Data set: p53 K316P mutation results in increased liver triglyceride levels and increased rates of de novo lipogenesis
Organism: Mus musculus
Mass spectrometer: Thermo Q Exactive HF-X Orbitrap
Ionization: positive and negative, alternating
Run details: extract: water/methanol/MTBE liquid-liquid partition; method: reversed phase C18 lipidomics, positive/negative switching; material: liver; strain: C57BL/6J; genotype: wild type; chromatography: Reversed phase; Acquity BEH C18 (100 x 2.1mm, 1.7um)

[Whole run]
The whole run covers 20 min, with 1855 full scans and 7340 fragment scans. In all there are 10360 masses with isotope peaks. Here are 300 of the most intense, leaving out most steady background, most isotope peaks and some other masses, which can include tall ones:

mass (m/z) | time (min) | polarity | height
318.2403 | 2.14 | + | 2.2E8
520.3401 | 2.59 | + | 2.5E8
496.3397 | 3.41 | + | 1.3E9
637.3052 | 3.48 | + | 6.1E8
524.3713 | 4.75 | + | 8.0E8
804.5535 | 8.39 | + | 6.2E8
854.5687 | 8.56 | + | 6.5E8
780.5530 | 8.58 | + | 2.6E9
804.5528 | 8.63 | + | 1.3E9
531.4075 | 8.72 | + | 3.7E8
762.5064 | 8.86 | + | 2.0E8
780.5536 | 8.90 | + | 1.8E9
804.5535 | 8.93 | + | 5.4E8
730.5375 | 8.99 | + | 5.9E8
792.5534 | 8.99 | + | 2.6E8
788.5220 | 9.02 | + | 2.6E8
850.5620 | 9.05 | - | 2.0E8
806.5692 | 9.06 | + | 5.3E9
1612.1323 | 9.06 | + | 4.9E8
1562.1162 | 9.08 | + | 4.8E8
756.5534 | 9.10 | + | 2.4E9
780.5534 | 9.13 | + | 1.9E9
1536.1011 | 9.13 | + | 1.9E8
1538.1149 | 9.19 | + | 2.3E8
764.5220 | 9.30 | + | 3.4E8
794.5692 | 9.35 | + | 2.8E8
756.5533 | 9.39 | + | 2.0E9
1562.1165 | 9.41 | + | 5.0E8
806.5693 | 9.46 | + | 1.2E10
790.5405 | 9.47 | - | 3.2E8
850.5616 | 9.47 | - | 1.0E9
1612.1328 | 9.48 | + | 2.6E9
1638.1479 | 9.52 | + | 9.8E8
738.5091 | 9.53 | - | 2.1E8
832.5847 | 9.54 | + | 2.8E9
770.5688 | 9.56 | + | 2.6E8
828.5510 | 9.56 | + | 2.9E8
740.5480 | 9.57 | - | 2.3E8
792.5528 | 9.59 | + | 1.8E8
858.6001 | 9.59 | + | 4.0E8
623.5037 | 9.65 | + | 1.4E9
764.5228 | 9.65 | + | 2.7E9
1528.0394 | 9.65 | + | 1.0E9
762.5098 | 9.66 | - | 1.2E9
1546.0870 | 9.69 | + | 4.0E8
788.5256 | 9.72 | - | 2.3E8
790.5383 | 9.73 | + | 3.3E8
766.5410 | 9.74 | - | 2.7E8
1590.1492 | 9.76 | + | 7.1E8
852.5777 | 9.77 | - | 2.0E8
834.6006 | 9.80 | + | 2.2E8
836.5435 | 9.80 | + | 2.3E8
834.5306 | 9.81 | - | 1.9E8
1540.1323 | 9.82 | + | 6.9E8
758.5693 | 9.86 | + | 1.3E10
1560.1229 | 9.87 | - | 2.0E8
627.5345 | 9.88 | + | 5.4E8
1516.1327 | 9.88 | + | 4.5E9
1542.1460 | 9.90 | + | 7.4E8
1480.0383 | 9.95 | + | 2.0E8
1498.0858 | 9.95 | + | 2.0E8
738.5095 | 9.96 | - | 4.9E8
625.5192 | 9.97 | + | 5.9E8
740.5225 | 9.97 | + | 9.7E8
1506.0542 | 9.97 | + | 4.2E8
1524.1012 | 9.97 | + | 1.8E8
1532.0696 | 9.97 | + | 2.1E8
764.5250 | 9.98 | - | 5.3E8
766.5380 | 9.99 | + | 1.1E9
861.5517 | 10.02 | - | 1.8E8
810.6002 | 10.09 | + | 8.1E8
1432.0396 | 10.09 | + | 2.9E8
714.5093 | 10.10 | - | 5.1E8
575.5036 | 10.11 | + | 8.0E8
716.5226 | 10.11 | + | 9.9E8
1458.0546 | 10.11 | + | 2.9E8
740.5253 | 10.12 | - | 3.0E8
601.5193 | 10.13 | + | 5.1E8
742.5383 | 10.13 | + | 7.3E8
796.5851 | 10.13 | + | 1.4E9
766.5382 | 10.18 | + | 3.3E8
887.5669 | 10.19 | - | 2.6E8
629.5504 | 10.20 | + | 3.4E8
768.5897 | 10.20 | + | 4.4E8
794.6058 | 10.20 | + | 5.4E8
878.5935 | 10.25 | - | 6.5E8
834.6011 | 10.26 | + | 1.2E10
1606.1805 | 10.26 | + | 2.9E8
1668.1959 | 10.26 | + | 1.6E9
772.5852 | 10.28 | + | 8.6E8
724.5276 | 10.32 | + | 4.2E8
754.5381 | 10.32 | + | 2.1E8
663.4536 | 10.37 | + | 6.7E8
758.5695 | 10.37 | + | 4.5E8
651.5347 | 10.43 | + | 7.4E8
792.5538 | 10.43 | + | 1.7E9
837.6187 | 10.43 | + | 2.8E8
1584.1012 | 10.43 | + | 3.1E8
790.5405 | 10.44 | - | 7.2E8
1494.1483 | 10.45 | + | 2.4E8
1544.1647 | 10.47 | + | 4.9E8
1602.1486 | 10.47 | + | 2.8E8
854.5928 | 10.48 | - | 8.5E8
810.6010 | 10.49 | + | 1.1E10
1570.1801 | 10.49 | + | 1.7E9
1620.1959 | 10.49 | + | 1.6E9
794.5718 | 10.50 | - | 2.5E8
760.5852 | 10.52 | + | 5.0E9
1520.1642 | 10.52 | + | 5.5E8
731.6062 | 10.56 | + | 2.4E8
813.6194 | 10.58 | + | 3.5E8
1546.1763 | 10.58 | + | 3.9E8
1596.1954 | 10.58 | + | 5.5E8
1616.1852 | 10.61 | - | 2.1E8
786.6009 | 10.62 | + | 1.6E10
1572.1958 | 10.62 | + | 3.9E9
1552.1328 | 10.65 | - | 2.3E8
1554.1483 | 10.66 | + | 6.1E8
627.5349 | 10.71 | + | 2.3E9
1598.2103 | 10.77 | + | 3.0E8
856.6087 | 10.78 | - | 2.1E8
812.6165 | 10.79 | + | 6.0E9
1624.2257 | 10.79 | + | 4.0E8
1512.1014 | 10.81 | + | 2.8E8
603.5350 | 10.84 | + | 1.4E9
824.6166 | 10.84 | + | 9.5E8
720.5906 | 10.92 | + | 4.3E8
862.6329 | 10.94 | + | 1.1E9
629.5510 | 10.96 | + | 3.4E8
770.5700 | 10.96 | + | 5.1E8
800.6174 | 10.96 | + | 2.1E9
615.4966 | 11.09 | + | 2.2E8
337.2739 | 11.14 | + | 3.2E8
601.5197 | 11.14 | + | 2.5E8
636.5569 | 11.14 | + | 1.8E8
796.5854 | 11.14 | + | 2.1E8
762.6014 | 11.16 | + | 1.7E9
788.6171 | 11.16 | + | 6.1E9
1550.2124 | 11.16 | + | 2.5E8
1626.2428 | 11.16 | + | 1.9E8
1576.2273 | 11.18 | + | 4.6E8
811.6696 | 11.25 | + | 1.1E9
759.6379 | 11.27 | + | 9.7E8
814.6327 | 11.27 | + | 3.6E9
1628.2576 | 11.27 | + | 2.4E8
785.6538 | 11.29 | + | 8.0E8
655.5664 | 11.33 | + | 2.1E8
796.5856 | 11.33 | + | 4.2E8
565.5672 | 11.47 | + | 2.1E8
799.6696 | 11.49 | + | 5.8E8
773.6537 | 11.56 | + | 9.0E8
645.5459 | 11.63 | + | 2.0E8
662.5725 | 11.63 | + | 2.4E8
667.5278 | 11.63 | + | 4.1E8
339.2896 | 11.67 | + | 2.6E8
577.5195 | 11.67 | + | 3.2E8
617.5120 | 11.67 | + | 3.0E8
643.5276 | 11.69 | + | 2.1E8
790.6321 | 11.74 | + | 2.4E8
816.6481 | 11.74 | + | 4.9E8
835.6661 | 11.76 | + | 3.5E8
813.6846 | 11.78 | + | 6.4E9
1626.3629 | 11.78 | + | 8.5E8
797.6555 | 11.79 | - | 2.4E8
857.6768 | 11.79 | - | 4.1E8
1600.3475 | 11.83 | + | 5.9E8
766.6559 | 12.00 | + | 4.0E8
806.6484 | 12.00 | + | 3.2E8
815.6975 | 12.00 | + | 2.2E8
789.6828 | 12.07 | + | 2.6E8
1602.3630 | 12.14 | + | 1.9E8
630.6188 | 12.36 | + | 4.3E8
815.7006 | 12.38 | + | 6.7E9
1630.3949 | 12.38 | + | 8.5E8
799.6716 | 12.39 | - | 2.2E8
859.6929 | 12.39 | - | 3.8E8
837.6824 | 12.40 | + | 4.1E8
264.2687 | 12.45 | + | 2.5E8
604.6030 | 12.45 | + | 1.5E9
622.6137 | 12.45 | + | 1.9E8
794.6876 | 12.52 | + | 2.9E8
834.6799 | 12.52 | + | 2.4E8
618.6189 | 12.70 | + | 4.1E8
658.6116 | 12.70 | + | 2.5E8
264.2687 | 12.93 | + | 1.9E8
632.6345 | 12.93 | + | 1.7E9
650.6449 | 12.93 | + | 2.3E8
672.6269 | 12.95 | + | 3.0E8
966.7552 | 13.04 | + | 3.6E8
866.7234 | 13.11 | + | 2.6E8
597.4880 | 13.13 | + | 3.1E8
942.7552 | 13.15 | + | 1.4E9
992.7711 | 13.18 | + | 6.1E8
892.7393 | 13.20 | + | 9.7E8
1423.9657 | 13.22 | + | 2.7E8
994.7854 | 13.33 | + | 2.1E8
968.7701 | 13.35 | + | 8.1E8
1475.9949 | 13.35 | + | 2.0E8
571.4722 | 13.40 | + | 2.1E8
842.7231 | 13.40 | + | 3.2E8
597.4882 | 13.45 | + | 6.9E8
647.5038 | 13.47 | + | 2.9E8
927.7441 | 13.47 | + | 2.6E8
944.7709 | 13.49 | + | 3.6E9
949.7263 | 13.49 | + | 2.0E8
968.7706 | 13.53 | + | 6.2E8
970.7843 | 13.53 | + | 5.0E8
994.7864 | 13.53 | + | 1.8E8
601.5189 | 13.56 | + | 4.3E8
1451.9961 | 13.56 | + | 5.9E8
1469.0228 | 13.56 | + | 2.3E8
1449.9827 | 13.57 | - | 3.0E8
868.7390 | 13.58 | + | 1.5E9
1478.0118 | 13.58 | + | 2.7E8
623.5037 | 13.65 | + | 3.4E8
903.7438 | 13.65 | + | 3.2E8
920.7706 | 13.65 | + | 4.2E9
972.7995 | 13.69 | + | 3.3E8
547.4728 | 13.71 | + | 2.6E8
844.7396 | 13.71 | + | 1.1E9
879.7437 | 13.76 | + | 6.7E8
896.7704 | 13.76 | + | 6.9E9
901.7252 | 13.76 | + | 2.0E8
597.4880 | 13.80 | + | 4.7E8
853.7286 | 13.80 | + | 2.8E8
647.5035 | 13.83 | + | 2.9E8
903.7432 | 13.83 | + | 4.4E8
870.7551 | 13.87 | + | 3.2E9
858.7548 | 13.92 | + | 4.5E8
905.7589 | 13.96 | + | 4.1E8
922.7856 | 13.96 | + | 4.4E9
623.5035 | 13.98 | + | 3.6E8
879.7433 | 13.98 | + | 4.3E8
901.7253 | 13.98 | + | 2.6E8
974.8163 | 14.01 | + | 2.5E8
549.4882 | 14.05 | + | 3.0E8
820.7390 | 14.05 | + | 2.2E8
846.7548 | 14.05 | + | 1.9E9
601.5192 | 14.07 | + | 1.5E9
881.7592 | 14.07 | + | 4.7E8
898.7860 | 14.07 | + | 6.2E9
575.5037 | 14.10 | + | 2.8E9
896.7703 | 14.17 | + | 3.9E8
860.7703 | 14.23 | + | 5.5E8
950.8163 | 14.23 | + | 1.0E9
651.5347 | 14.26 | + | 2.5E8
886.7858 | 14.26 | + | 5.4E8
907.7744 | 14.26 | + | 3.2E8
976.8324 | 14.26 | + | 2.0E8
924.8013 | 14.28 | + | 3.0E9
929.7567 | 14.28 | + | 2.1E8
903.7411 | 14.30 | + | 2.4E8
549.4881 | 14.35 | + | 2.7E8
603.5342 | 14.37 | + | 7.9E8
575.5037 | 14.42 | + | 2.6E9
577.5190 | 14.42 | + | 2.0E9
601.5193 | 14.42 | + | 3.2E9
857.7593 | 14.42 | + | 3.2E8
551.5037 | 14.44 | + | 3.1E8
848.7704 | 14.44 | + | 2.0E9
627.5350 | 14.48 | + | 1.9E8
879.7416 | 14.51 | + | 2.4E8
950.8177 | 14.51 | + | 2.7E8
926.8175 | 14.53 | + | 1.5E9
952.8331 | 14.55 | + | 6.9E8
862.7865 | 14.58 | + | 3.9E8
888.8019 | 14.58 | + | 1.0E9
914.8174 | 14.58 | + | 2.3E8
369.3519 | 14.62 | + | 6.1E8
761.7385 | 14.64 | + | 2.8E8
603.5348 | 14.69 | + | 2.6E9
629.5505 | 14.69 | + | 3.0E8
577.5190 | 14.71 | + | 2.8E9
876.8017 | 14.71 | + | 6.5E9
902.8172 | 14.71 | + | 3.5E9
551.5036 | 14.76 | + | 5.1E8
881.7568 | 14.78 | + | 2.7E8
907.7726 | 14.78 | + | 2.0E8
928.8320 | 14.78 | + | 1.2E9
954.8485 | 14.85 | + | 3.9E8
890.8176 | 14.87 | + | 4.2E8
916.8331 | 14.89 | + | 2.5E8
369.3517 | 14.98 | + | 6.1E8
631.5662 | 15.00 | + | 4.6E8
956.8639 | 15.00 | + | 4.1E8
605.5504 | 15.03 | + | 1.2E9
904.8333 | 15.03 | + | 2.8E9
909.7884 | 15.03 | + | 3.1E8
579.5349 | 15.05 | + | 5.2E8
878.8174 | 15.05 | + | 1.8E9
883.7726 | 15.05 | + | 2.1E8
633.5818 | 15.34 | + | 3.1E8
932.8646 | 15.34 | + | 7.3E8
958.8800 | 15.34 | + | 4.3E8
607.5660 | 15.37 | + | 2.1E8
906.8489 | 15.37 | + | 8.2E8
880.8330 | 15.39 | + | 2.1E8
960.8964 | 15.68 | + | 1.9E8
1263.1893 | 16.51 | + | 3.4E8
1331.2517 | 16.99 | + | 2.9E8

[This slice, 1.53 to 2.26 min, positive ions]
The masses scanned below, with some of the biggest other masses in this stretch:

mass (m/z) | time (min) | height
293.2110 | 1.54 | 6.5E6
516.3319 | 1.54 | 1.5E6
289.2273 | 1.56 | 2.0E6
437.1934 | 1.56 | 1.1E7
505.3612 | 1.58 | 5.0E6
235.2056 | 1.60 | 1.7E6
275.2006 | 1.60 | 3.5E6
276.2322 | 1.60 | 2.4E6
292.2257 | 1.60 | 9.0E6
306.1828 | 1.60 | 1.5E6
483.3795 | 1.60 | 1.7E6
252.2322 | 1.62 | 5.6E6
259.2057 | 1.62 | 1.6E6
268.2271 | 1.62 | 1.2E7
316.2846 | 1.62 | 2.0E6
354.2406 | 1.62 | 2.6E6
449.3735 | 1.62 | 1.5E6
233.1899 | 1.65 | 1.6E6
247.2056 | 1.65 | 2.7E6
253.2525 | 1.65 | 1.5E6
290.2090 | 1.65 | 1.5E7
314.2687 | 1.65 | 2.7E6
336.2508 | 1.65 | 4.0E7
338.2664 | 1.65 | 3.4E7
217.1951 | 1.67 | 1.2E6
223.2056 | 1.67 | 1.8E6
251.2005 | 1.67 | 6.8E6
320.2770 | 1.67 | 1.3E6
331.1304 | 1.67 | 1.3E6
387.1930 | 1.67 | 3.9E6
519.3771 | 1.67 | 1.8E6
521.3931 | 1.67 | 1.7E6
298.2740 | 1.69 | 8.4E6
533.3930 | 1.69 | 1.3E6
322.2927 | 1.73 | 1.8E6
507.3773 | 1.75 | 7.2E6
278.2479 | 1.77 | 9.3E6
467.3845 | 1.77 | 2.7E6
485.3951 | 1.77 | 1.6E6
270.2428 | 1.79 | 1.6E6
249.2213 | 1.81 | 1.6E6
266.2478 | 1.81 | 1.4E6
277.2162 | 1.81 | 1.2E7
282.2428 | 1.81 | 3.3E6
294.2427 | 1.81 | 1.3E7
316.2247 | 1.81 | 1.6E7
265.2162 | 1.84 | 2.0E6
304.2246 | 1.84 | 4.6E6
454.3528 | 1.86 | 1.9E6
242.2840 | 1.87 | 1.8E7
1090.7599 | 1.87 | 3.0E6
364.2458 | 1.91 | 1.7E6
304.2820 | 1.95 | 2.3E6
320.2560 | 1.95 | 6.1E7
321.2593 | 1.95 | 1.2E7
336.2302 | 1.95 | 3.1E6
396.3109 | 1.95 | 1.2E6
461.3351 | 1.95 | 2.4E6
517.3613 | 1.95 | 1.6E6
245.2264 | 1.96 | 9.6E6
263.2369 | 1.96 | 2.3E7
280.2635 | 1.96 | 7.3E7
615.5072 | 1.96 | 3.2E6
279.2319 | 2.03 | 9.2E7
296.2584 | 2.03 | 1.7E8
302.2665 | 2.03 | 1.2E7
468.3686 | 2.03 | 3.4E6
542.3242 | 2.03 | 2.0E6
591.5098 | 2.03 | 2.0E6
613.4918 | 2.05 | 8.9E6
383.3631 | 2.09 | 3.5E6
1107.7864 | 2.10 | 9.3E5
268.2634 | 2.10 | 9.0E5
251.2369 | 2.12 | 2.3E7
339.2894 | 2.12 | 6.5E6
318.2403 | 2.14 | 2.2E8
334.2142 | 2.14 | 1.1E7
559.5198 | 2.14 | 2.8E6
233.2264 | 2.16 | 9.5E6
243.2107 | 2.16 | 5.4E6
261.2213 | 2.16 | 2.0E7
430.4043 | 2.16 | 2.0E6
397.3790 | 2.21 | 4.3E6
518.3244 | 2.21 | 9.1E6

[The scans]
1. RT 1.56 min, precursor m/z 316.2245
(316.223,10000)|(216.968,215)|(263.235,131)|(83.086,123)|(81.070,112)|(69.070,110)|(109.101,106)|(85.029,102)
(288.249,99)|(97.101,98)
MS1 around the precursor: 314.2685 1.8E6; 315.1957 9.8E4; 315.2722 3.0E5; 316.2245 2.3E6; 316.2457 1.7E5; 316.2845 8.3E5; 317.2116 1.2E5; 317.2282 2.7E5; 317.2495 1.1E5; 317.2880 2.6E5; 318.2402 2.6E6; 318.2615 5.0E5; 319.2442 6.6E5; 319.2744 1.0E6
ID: By mass alone: 109.101 C8H13+, 85.029 C4H5O2+, 83.086 C6H11+, 81.070 C6H9+, 69.070 C5H9+. No confident formula. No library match.

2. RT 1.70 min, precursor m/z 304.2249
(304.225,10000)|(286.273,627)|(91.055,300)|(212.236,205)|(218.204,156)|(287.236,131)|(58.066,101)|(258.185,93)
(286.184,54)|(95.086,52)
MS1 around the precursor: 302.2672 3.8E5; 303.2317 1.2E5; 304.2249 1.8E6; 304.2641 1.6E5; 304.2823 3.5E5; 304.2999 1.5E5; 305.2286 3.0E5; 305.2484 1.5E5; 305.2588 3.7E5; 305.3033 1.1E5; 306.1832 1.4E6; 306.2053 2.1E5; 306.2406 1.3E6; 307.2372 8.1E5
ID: The ion is C17H31NNaO2+. This ion alone may not settle the call.

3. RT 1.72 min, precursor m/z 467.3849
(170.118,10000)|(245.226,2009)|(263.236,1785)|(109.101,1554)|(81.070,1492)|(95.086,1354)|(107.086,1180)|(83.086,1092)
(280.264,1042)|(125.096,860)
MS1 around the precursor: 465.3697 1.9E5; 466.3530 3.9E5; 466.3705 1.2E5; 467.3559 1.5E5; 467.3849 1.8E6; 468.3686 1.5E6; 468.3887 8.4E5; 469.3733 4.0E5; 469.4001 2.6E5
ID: Ion formula probably C27H51N2O4+. This ion alone may not settle the call. Confidence 0.61.

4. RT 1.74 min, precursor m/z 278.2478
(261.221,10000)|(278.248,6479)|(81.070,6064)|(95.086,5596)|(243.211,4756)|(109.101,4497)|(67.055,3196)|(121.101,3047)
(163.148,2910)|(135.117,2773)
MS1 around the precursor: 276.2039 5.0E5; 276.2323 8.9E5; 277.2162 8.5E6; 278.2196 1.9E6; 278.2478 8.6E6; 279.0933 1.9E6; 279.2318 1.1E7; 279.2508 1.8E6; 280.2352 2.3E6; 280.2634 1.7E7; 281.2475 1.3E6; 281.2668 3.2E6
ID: The ion is C18H32NO+. Confidence 0.96.

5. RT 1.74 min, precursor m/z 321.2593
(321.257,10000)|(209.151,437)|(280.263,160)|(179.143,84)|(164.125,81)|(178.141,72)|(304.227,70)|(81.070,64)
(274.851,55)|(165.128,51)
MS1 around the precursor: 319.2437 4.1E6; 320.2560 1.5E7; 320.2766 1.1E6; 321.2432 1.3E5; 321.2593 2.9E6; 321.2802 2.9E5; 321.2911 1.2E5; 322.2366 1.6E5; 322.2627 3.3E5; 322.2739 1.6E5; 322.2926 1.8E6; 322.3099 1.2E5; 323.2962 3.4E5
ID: By mass alone: 81.070 C6H9+. No confident formula. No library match.

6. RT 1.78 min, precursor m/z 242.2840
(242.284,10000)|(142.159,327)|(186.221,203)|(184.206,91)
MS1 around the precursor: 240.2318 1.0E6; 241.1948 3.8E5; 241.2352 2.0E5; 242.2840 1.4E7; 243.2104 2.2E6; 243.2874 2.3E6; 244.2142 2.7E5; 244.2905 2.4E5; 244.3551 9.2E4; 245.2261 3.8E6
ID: Neutral losses: C4H8 to 186.221. [M]+ of C16H36N; probably Tetrabutylammonium, CCCC[N+](CCCC)(CCCC)CCCC or a near isomer. Confidence 0.88. Class: Organonitrogen compounds.
Candidates for C16H36N [M]+, with the chance of each: Tetrabutylammonium, CCCC[N+](CCCC)(CCCC)CCCC (48%); other (52%)

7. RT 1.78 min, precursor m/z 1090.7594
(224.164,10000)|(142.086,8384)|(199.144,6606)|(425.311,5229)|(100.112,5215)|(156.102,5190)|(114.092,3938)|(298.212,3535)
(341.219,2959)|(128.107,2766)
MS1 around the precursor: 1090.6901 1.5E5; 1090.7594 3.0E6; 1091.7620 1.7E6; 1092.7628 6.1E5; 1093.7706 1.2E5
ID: Likely formula C55H99N11O11 ([M+H]+, ion C55H100N11O11+). Confidence 0.78.
Candidates for C55H99N11O11 [M+H]+, with the chance of each: CCC1NC(=O)CN(C)C(=O)C(C(C)C)N(C)C(=O)C(CC(C)C)N(C)C(=O)C(CC(C)C)N(C)C(=O)C(C)NC(=O)C(C)NC(=O)C(CC(C)C)N(C)C(=O)C(C(C)C)NC(=O)C(CC(C)C)N(C)C(=O)CN(C)C1=O (17%); other (83%)

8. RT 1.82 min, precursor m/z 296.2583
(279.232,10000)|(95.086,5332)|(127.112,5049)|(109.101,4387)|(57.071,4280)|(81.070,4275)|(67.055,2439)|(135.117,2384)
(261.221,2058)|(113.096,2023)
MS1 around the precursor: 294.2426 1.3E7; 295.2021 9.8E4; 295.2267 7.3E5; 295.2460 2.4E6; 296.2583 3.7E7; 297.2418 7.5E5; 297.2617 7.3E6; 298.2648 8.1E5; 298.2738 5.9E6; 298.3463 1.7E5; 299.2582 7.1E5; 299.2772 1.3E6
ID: Neutral losses: NH3 to 279.232, H2O + NH3 to 261.221. The ion is C18H34NO2+. Confidence 0.99.

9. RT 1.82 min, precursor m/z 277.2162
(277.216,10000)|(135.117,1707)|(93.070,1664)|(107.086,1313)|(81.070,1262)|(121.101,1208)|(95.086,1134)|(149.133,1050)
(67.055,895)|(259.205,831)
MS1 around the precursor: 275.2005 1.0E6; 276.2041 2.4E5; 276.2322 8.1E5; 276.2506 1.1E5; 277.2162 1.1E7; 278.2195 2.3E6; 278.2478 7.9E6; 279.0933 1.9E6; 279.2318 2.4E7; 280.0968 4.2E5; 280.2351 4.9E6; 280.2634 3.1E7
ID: The ion is C18H29O2+. Confidence 1.00.

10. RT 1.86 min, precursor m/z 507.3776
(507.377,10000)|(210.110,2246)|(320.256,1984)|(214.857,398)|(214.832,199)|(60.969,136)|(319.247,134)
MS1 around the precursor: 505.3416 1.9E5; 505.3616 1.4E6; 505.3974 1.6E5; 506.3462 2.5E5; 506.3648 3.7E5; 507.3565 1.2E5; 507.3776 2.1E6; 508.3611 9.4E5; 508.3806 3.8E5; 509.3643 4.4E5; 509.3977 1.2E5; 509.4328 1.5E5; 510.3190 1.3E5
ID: Ion formula probably C27H52N2NaO5+. This ion alone may not settle the call. Confidence 0.90.

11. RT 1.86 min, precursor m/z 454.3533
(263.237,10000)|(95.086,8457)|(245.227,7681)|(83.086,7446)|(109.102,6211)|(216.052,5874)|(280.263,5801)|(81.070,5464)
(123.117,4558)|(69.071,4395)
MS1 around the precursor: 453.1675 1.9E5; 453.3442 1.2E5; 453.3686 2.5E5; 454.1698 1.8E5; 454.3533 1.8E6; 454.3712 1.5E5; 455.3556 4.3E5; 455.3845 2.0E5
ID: Likely formula C26H47NO5 ([M+H]+, ion C26H48NO5+). Confidence 0.88. Class: Fatty Acyls.

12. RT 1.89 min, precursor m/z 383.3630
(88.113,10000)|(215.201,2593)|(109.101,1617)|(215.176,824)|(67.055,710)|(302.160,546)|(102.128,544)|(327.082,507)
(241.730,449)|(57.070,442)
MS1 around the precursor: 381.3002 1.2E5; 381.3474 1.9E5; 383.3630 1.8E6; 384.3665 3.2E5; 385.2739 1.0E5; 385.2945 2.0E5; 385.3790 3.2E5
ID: Ion formula probably C23H47N2O2+. This scan alone may not settle the call. Confidence 0.69.

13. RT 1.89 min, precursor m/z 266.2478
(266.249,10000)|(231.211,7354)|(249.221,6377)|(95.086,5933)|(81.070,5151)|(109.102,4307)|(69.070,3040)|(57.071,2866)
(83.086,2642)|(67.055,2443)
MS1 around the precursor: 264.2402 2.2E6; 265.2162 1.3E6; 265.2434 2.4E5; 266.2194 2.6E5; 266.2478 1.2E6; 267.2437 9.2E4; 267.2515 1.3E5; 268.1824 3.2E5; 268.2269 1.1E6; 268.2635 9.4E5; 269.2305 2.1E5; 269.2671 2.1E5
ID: Neutral losses: NH3 to 249.221, H2O + NH3 to 231.211. A weak lead: FA 17:1;O amide, C17H33NO2, [M+H-H2O]+. Confidence 0.56.

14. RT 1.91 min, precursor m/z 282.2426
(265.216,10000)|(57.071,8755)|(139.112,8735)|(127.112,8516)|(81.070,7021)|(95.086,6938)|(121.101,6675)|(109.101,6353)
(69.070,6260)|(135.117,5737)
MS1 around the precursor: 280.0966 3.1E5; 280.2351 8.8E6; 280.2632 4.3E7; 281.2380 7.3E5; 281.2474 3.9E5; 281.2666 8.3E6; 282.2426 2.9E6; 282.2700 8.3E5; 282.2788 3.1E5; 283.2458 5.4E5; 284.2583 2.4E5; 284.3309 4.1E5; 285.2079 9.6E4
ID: The ion is C17H32NO2+. Confidence 0.95.

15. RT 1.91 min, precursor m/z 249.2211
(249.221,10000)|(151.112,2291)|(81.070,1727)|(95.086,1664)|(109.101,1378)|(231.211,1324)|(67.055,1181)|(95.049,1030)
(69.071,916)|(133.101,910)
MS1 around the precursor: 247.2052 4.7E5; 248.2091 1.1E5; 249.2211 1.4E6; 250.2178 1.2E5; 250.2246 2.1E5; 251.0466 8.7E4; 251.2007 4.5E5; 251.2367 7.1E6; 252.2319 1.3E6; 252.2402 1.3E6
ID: Elutes with scan 13, which has this ion among its fragments, so it may be a piece broken off in the ion source. Without that clue: The ion is C17H29O+. Confidence 0.98.

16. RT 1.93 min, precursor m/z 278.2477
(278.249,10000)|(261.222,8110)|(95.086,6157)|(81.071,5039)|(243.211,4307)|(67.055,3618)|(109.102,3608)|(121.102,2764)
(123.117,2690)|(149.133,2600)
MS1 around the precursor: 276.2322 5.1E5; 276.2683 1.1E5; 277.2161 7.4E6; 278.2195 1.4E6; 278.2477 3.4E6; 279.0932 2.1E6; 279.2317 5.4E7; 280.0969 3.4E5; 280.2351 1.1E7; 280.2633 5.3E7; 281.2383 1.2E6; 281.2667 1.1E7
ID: Neutral losses: NH3 to 261.222, H2O + NH3 to 243.211. Likely the lipid FA 18:3 amide (C18H31NO, [M+H]+). Confidence 0.76.

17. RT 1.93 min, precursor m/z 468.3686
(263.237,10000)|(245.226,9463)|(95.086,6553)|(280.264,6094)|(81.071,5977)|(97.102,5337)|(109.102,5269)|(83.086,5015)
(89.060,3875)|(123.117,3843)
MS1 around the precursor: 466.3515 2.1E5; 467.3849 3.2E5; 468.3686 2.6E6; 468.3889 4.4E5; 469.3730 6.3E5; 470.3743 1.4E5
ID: Ion formula probably C27H50NO5+. Confidence 0.87.

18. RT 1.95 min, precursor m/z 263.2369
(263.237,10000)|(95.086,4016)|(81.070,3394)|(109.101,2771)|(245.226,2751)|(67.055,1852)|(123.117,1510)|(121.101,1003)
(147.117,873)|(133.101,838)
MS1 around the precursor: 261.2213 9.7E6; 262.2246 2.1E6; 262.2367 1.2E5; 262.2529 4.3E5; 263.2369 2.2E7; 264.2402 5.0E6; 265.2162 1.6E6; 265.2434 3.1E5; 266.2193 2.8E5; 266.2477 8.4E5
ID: The ion is C18H31O+. Confidence 1.00. Class: Fatty Acyls.

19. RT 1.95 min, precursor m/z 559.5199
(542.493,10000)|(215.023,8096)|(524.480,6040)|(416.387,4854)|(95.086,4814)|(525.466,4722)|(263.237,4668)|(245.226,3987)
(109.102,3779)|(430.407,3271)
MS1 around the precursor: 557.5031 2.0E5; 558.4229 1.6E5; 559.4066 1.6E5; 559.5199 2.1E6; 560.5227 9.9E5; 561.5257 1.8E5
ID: Neutral losses: NH3 to 542.493. Ion formula probably C36H67N2O2+. Confidence 0.55.

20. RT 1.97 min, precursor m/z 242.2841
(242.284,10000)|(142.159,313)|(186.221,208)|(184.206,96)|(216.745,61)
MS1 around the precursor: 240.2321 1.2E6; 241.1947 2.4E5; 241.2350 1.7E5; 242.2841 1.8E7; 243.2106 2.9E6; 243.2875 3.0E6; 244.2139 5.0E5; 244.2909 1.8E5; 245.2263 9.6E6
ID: Neutral losses: C4H8 to 186.221. [M]+ of C16H36N; probably Tetrabutylammonium, CCCC[N+](CCCC)(CCCC)CCCC or a near isomer. Confidence 0.88. Class: Organonitrogen compounds.
Candidates for C16H36N [M]+, with the chance of each: Tetrabutylammonium, CCCC[N+](CCCC)(CCCC)CCCC (48%); other (52%)

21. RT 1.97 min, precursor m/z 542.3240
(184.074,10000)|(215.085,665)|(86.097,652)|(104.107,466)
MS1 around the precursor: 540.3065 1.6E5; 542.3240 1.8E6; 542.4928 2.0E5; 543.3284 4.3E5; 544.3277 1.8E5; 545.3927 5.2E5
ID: lysophosphatidylcholine; LPC 20:5; C28H48NO7P; [M+H]+.

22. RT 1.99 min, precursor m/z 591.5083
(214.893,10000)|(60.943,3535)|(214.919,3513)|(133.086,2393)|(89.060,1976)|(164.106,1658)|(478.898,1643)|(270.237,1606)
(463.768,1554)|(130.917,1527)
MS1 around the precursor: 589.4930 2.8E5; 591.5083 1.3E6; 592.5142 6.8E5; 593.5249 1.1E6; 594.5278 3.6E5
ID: Reads as inorganic or metal-containing ion. Confidence 0.65.

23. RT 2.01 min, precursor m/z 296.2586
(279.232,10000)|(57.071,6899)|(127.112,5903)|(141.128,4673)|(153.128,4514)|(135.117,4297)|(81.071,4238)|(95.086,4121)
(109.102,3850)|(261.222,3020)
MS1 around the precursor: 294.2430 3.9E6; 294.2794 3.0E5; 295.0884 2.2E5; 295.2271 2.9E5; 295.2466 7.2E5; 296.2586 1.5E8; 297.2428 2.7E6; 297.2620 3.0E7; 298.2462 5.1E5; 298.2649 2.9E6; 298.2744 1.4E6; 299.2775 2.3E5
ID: The ion is C18H34NO2+. Confidence 0.99.

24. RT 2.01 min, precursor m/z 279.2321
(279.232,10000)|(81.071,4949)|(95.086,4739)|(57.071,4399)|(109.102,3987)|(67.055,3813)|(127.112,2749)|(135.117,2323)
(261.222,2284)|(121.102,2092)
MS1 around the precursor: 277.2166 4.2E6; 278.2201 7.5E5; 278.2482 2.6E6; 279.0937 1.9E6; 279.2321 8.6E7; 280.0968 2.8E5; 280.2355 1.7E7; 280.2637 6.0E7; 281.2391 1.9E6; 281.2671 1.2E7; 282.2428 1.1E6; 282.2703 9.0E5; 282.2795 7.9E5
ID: Appears at about the same time as scan 8, and together they fit one molecule, C18H33NO2, as [M+H]+ there and [M+H-NH3]+ here. So this ion is probably C18H31O2+.

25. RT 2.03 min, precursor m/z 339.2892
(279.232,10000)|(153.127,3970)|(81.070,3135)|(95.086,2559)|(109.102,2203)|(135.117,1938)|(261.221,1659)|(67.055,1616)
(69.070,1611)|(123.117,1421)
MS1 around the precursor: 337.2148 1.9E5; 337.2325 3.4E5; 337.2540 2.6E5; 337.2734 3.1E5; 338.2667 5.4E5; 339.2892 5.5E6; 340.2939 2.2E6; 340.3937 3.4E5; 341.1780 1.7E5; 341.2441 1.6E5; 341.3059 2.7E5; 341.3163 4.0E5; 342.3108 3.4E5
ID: Likely formula C21H38O3 ([M+H]+, ion C21H39O3+). Confidence 0.91.

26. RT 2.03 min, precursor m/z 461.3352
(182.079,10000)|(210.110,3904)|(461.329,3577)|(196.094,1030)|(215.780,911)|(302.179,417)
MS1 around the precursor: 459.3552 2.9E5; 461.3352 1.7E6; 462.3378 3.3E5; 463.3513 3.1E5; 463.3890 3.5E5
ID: Candidate ion formulas, none certain: C22H45N4O6+, score 0.35. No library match.

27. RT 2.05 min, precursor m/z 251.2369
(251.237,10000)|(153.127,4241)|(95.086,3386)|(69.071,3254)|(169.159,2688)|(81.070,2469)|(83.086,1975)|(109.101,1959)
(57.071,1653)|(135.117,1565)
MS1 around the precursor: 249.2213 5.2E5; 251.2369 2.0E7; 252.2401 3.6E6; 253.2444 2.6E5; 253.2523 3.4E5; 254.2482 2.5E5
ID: The ion is C17H31O+. Confidence 1.00. Class: Organooxygen compounds.

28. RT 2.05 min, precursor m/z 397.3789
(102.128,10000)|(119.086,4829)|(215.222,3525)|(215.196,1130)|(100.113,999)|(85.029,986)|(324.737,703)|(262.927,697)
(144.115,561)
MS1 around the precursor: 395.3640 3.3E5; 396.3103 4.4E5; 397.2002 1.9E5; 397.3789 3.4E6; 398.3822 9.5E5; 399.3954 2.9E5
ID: The ion is C24H49N2O2+. Confidence 0.93.

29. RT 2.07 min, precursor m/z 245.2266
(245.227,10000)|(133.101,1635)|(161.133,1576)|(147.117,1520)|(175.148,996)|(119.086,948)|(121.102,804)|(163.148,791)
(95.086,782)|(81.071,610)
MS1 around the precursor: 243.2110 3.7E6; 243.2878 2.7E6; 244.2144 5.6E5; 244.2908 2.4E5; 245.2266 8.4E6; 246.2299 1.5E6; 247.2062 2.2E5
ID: The ion is C18H29+. Confidence 1.00.

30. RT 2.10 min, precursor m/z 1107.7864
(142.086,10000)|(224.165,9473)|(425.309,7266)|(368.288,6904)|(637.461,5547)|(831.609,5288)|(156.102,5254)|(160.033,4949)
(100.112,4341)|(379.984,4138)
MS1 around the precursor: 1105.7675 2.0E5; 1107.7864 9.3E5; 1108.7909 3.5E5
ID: Ion formula probably C55H103N12O11+. This ion alone may not settle the call. Confidence 0.77.

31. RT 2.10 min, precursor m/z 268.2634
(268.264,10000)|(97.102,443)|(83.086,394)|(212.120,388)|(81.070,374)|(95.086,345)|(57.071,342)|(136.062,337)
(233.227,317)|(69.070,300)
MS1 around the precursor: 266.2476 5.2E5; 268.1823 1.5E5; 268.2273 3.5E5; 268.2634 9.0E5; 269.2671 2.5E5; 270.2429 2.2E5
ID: The ion is C17H34NO+. Confidence 0.99.

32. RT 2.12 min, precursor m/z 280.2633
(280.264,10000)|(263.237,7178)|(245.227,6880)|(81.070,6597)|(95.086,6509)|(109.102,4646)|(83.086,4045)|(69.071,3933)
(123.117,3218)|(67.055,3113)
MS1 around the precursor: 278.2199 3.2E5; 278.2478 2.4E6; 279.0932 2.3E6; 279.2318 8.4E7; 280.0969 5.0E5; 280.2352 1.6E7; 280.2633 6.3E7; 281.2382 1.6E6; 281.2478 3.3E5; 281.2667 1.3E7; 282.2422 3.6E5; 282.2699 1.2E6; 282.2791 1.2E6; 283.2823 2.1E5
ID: The ion is C18H34NO+. Confidence 1.00. Class: Fatty Acyls.

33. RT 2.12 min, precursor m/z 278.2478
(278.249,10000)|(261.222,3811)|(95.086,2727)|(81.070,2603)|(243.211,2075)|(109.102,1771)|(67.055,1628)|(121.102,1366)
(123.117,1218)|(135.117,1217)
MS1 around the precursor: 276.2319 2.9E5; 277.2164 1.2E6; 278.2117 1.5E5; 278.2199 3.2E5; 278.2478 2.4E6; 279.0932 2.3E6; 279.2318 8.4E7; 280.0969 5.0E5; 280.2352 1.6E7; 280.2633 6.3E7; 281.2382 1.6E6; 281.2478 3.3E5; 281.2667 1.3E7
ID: Neutral losses: NH3 to 261.222, H2O + NH3 to 243.211. Likely the lipid FA 18:3 amide (C18H31NO, [M+H]+). Confidence 0.76.

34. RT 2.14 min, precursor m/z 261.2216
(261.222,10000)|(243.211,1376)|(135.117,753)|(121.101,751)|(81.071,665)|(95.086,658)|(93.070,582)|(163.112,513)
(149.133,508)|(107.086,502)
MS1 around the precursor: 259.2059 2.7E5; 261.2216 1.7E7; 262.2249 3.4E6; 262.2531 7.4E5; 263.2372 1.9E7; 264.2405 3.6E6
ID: The ion is C18H29O+. Confidence 1.00. Class: Fatty Acyls.

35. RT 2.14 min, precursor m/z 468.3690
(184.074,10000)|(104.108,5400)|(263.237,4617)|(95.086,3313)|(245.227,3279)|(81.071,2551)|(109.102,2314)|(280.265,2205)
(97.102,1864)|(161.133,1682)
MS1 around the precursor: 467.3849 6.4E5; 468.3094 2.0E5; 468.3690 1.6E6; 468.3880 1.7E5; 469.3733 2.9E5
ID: By mass alone: 109.102 C8H13+, 104.108 C5H14NO+, 97.102 C7H13+, 95.086 C7H11+, 81.071 C6H9+. Possible markers: 104.108 (choline). No confident formula. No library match.

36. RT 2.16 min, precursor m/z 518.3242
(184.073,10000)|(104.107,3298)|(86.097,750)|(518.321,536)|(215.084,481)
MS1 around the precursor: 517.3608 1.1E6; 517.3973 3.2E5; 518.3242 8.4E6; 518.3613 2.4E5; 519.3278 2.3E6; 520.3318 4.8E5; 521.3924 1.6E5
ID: [M+H]+ of LPC 18:3, C26H48NO7P (rule-based lipid annotation).

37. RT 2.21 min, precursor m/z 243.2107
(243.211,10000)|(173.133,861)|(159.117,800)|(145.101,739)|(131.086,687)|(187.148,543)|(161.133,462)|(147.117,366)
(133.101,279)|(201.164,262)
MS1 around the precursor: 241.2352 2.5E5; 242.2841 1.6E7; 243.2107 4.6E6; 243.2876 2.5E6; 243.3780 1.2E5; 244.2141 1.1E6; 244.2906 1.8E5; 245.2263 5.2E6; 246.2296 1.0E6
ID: Appears at about the same time as scan 34, whose fragments include this mass, so it may be a piece formed before the scan. From this scan alone: The ion is C18H27+. Confidence 1.00.

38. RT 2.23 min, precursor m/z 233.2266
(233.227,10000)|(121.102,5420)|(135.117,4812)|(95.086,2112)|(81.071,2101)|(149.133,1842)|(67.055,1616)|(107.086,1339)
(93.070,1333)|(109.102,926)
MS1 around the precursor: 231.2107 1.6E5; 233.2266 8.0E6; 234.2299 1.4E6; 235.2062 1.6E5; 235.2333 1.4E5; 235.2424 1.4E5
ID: The ion is C17H29+. Confidence 1.00.

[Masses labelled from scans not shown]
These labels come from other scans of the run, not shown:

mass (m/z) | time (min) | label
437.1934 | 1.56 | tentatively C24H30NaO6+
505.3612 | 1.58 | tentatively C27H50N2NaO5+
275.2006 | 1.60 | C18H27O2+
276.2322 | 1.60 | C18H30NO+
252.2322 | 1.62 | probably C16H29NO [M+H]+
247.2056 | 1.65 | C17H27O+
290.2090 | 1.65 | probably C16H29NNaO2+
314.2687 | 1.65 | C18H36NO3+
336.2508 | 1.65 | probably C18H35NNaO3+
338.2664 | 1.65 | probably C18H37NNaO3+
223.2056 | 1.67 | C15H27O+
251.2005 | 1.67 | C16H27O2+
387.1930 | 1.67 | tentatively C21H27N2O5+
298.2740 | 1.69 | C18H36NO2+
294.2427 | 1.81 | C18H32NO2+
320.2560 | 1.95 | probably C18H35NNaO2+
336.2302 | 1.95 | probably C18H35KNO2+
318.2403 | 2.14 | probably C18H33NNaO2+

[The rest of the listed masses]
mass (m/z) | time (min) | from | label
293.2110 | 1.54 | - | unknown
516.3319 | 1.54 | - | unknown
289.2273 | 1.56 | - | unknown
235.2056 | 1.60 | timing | probably [M+H-NH3]+ of the molecule that gives 252.2322 (C16H29NO)
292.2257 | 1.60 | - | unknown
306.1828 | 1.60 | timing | probably [M+K]+ of the molecule that gives 290.2090 (C16H29NO2)
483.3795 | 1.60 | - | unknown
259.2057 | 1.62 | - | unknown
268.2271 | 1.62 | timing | probably [M+H]+ of the molecule that gives 290.2090 (C16H29NO2)
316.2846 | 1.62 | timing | probably [M+H]+ of the molecule that gives 338.2664 (C18H37NO3)
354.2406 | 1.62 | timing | probably [M+K]+ of the molecule that gives 338.2664 (C18H37NO3)
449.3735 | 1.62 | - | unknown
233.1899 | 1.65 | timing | probably [M+H-H2O]+ of the molecule that gives 251.2005 (C16H26O2)
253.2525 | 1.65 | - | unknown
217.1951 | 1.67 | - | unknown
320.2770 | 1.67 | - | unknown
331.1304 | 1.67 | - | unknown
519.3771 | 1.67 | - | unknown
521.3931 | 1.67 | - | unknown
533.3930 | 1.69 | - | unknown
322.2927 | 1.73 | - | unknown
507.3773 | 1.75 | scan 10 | tentatively C27H52N2NaO5+
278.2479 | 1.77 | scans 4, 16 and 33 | likely FA 18:3 amide, C18H31NO [M+H]+
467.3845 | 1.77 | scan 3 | tentatively C27H51N2O4+
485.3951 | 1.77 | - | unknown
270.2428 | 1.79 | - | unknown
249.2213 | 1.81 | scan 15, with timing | C17H29O+, probably an in-source fragment of the molecule that gives 266.2478 (tentatively FA 17:1;O amide)
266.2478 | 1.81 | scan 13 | tentatively FA 17:1;O amide, C17H33NO2 [M+H-H2O]+
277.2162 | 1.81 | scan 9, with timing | probably [M+H-NH3]+ of the molecule that gives 294.2427 (C18H31NO2)
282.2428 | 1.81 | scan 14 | C17H32NO2+, which with 304.2246 and 265.2162 fits [M+H]+ of C17H31NO2
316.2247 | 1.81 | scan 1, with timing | probably [M+Na]+ of the molecule that gives 294.2427 (C18H31NO2)
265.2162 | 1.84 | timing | probably [M+H-NH3]+ of the molecule that gives 282.2428 (C17H31NO2)
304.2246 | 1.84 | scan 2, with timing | probably [M+Na]+ of the molecule that gives 282.2428 (C17H31NO2)
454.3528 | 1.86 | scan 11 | probably C26H47NO5 [M+H]+
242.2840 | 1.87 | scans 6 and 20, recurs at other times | likely Tetrabutylammonium or an isomer, C16H36N [M]+, usually a lab contaminant (perhaps background, or a peak's tail)
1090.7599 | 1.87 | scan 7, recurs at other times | probably C55H99N11O11 [M+H]+ (perhaps background, or a peak's tail)
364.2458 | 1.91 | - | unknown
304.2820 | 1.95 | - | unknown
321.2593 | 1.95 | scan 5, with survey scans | probably an isotope peak of 320.2560
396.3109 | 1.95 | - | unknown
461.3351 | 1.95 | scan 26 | unknown
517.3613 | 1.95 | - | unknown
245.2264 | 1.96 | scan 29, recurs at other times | C18H29+ (perhaps background, or a peak's tail)
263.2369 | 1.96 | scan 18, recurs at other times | C18H31O+ (perhaps background, or a peak's tail)
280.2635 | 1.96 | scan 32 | C18H34NO+
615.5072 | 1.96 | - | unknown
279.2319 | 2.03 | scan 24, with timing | probably [M+H-NH3]+ of the molecule that gives 296.2584 (C18H33NO2)
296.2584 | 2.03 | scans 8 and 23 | C18H34NO2+, which with 613.4918 and 279.2319 fits [M+H]+ of C18H33NO2
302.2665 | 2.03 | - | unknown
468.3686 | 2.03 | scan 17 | tentatively C27H50NO5+
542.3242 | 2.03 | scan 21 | LPC 20:5, C28H48NO7P [M+H]+
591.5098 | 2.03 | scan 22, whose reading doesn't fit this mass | unknown
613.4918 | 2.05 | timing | probably [2M+Na]+ of the molecule that gives 296.2584 (C18H33NO2)
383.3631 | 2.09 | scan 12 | tentatively C23H47N2O2+
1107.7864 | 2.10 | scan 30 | tentatively C55H103N12O11+
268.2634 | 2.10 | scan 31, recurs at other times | C17H34NO+ (perhaps background, or a peak's tail)
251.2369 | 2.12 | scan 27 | C17H31O+
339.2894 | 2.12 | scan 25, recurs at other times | probably C21H38O3 [M+H]+ (perhaps background, or a peak's tail)
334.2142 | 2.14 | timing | probably [M+K]+ of the molecule that gives 318.2403 (C18H33NO2)
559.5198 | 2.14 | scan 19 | tentatively C36H67N2O2+
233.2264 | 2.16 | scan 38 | C17H29+
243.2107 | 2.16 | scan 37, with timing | C18H27+, probably an in-source fragment of the molecule that gives 261.2213 (C18H29O+)
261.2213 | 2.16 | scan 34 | C18H29O+
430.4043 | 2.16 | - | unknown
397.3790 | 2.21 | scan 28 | C24H49N2O2+
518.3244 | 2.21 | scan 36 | LPC 18:3, C26H48NO7P [M+H]+

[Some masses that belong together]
- At 1.62 min, 2 masses probably come from one molecule, C16H29NO: 252.2322 [M+H]+ and 235.2056 [M+H-NH3]+.
- At 1.65 min, 3 masses probably come from one molecule, C18H37NO3: 338.2664 [M+Na]+, 316.2846 [M+H]+ and 354.2406 [M+K]+.
- At 1.65 min, 3 masses probably come from one molecule, C16H29NO2: 290.2090 [M+Na]+, 268.2271 [M+H]+ and 306.1828 [M+K]+.
- At 1.67 min, 2 masses probably come from one molecule, C16H26O2: 251.2005 [M+H]+ and 233.1899 [M+H-H2O]+.
- At 1.81 min, 2 masses probably come from one molecule, tentatively FA 17:1;O amide (C17H33NO2): 266.2478 [M+H-H2O]+ and 249.2213 fragment.
- At 1.81 min, 3 masses probably come from one molecule, C17H31NO2: 282.2428 [M+H]+, 304.2246 [M+Na]+ and 265.2162 [M+H-NH3]+.
- At 1.81 min, 3 masses probably come from one molecule, C18H31NO2: 294.2427 [M+H]+, 316.2247 [M+Na]+ and 277.2162 [M+H-NH3]+.
- At 2.03 min, 3 masses probably come from one molecule, C18H33NO2: 296.2584 [M+H]+, 613.4918 [2M+Na]+ and 279.2319 [M+H-NH3]+.
- At 2.14 min, 2 masses probably come from one molecule, C18H33NO2: 318.2403 [M+Na]+ and 334.2142 [M+K]+.